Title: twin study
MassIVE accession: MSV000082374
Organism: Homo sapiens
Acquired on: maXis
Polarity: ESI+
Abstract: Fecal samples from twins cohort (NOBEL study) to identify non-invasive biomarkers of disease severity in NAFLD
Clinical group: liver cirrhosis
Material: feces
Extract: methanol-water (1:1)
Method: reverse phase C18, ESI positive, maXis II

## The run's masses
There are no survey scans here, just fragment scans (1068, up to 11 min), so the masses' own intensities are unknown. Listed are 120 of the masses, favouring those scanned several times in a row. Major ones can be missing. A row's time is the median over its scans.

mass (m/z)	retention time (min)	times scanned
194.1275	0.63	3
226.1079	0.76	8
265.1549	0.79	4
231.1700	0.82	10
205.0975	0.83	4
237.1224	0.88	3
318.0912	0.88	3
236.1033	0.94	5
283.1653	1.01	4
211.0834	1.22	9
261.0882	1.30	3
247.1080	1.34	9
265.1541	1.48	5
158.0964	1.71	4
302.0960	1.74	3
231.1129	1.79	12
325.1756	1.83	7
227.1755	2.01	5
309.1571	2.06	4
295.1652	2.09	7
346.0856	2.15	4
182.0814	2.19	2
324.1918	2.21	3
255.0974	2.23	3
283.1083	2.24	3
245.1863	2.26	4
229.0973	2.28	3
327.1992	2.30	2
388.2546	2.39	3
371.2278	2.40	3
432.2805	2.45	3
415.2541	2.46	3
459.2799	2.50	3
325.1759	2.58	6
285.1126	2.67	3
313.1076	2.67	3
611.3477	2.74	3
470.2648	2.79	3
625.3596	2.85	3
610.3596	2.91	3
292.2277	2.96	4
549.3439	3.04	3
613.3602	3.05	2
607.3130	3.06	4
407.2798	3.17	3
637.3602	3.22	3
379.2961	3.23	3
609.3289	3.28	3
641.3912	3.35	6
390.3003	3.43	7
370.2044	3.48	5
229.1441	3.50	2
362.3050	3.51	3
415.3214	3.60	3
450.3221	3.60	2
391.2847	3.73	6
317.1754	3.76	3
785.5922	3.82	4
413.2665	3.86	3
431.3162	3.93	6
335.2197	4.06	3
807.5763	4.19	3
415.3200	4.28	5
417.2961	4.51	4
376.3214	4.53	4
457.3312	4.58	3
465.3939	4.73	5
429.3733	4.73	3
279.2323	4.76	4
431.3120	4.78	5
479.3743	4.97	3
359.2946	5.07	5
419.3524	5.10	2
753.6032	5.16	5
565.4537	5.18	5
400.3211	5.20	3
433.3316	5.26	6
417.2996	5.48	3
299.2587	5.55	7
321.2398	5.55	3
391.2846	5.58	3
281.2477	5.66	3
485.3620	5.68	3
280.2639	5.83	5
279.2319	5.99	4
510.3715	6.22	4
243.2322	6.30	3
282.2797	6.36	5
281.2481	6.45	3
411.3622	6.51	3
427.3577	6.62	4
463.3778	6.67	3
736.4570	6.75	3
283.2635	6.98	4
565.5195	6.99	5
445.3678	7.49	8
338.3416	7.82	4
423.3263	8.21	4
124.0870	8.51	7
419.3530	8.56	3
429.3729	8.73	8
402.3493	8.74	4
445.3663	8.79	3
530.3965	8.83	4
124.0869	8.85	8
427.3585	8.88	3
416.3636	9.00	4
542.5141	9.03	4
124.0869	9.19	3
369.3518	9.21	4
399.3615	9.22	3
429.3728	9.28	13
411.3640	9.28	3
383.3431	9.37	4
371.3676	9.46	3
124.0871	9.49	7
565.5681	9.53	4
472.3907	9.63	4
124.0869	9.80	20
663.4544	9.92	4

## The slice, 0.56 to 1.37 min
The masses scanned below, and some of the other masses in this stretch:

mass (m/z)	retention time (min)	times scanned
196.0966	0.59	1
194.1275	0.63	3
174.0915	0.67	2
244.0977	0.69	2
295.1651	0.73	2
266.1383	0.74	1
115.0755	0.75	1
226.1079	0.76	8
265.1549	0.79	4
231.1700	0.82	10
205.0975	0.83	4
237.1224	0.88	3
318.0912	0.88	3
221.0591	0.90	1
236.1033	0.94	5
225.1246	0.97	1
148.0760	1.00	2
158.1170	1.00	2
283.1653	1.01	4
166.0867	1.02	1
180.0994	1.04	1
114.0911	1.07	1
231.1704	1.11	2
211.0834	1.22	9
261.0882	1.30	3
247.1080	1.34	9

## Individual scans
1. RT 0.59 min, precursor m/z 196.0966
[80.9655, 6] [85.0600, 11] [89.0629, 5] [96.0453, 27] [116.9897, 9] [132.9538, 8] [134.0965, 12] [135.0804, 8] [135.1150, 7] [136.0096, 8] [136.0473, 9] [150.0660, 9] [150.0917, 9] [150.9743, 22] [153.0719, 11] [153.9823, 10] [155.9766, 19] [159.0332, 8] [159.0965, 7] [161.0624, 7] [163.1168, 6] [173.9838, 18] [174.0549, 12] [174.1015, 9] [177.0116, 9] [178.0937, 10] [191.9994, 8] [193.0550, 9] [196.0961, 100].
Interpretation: Likely formula C10H13NO3 ([M+H]+, ion C10H14NO3+).

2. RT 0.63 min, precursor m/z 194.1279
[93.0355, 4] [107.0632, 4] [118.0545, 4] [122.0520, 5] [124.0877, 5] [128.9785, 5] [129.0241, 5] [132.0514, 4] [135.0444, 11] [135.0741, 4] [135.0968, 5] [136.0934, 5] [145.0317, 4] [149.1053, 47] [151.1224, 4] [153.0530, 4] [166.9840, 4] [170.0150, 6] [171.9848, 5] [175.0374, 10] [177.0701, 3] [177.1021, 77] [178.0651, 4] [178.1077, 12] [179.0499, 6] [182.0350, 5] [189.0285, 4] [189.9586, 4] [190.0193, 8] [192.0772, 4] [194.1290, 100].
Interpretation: Best ion formula, uncertain: C10H16N3O+. This spectrum alone may not be enough to confirm it.

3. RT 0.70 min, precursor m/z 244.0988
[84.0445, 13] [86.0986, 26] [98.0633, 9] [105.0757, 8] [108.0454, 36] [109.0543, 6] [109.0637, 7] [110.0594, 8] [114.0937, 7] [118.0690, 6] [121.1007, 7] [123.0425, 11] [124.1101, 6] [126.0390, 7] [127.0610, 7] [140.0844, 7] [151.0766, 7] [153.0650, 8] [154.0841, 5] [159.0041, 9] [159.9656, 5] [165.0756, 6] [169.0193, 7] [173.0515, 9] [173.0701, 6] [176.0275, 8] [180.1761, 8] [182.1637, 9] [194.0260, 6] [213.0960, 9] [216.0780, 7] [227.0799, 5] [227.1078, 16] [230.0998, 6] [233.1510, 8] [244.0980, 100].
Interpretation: By mass alone: 121.1007 C9H13+, 84.0445 C4H6NO+. Commonly read as 84.0445 (glutamate or glutamine fragment), though other structures fit.

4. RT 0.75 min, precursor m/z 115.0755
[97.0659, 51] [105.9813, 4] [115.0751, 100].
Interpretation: Composition C6H11O2+; not identified further. A better scan would help confirm this.

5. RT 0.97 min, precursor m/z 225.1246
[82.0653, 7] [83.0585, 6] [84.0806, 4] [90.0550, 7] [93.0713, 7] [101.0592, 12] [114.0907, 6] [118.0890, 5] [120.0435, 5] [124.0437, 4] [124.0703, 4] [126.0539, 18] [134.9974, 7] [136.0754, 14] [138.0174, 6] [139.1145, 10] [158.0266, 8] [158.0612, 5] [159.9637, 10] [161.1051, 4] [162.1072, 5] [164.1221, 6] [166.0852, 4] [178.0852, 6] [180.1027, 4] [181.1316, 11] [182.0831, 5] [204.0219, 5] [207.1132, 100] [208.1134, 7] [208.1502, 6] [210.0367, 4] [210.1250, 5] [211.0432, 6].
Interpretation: Likely formula C11H16N2O3 ([M+H]+, ion C11H17N2O3+). A better scan would help confirm this.
Assigned peaks: m/z 207.1132 C11H15N2O2+ loss of H2O | m/z 180.1027 C10H14NO2+ loss of CH3NO | m/z 136.0754 C8H10NO+ loss of C3H7NO2 | m/z 120.0435 C7H6NO+ loss of C4H11NO2 | m/z 114.0907 C6H12NO+ loss of C5H5NO2 | m/z 101.0592 C5H9O2+ loss of C6H8N2O | m/z 90.0550 C3H8NO2+ loss of C8H9NO | m/z 84.0806 C5H10N+ loss of C6H7NO3 | m/z 82.0653 C5H8N+ loss of C6H9NO3

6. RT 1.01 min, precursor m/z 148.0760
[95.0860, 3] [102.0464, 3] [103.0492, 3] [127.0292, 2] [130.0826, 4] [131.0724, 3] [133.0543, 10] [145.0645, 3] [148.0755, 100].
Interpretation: Best ion formula, uncertain: C9H10NO+.

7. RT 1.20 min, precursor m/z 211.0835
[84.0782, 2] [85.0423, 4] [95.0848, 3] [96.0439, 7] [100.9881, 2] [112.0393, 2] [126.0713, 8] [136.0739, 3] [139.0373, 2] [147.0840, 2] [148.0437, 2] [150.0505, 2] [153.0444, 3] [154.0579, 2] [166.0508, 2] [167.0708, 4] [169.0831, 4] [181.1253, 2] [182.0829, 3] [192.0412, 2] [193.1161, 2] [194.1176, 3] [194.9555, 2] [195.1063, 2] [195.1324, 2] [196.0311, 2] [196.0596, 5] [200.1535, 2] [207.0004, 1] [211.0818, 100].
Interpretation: Composition C8H11N4O3+; not identified further. A better scan would help confirm this.

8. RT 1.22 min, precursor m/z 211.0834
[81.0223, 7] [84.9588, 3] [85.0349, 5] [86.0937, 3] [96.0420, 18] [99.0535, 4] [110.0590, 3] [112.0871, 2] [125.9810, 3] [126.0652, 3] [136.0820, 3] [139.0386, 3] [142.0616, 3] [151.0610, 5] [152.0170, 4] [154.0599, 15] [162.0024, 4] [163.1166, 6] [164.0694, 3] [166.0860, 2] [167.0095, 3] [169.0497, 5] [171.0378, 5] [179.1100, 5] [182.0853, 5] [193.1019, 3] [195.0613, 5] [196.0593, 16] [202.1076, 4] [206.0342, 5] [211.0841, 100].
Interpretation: Composition C8H11N4O3+; not identified further. A better scan would help confirm this.

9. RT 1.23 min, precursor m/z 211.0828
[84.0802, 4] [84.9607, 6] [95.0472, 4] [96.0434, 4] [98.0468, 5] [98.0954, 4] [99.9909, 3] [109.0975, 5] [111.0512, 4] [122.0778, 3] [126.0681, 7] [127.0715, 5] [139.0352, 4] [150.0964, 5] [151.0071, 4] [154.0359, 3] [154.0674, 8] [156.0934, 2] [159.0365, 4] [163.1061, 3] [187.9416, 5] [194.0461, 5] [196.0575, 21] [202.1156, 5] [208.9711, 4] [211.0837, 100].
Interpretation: Best ion formula, uncertain: C8H11N4O3+.

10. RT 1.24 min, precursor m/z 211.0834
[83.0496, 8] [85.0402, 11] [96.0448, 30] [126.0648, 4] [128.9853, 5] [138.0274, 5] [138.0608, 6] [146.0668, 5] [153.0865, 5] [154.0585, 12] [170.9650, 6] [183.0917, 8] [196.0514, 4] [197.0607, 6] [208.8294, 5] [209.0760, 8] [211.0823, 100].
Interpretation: Composition C8H11N4O3+; not identified further. A better scan would help confirm this.

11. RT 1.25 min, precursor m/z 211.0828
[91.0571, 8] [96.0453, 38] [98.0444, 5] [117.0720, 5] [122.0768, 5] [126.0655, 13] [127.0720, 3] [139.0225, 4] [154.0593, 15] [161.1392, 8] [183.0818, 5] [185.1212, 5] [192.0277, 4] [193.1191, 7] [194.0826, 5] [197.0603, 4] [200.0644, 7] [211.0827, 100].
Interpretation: [M+H]+ of C8H10N4O3; a weak lead is 1,3,7-trimethyluric acid, Cn1c(=O)c2c(nc(O)n2C)n(C)c1=O or something close to it.

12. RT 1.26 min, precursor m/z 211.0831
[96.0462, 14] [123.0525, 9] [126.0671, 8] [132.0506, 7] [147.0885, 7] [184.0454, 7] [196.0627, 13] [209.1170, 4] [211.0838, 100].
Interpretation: Composition C8H11N4O3+; not identified further. A better scan would help confirm this.

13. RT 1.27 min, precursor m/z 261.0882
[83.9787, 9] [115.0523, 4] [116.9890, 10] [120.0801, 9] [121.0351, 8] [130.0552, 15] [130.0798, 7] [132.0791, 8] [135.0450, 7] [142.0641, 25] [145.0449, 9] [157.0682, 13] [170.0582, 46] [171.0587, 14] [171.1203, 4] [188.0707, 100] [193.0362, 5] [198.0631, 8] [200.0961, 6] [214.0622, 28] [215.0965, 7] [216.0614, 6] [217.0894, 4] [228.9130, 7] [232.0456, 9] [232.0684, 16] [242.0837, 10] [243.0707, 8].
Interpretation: Best ion formula, uncertain: C13H13N2O4+. A better scan would help confirm this.
Assigned peaks: m/z 188.0707 C11H10NO2+ loss of C2H3NO2 | m/z 170.0582 C8H10O4+• | m/z 135.0450 C8H7O2+ loss of C5H6N2O2 | m/z 120.0801 C8H10N+ loss of C5H3NO4
Candidates for C13H12N2O4 [M+H]+, with the chance of each: O=C(O)C1Cc2c([nH]c3ccccc23)C(C(=O)O)N1 0.35 | none of these 0.65

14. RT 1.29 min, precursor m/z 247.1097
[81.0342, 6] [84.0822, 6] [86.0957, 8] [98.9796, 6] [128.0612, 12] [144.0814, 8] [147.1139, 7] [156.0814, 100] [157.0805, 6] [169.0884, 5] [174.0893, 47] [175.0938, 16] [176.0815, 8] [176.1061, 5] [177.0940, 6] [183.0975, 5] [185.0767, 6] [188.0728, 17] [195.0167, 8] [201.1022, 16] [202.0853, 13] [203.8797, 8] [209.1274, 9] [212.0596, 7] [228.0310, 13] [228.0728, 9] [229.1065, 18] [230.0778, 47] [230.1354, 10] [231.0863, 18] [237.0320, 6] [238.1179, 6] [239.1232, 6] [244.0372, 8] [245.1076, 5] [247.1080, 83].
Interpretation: By mass alone: 156.0814 C11H10N+, 144.0814 C10H10N+, 81.0342 C5H5O+.

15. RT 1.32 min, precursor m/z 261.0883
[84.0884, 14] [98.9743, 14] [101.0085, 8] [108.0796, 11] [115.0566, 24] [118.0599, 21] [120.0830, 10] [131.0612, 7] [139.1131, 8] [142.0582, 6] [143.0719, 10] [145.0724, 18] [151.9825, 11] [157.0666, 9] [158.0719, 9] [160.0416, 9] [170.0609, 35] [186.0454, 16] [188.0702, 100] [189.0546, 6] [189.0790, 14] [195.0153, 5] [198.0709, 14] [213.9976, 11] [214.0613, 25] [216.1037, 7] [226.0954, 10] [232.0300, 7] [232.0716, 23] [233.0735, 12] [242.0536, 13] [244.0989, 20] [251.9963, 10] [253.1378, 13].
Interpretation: Best ion formula, uncertain: C13H13N2O4+. A better scan would help confirm this.

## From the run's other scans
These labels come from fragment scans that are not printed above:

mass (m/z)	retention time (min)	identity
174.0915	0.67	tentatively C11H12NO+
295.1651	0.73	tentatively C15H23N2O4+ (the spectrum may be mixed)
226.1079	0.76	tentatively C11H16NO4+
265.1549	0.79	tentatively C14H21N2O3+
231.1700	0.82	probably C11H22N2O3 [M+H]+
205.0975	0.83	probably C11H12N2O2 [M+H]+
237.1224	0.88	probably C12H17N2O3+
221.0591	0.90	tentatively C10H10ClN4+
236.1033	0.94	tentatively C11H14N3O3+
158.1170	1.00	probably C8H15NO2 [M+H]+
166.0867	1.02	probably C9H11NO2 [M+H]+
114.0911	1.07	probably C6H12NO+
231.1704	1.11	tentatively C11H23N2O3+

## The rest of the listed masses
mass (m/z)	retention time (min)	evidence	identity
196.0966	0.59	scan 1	probably C10H13NO3 [M+H]+
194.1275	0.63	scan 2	tentatively C10H16N3O+
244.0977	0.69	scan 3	unlabelled
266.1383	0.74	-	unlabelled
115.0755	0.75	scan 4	probably C6H11O2+
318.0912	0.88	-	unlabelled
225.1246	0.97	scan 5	probably C11H16N2O3 [M+H]+
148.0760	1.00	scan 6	tentatively C9H10NO+
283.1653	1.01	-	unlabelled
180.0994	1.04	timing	probably [M+Na]+ of the molecule that gives 158.1170 (C8H15NO2)
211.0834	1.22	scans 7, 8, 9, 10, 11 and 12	tentatively 1,3,7-trimethyluric acid or an isomer, C8H10N4O3 [M+H]+
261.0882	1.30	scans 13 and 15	tentatively C13H13N2O4+
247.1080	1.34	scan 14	unlabelled

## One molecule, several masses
- At 1.00 min, 2 masses probably come from one molecule, C8H15NO2: 158.1170 [M+H]+ and 180.0994 [M+Na]+.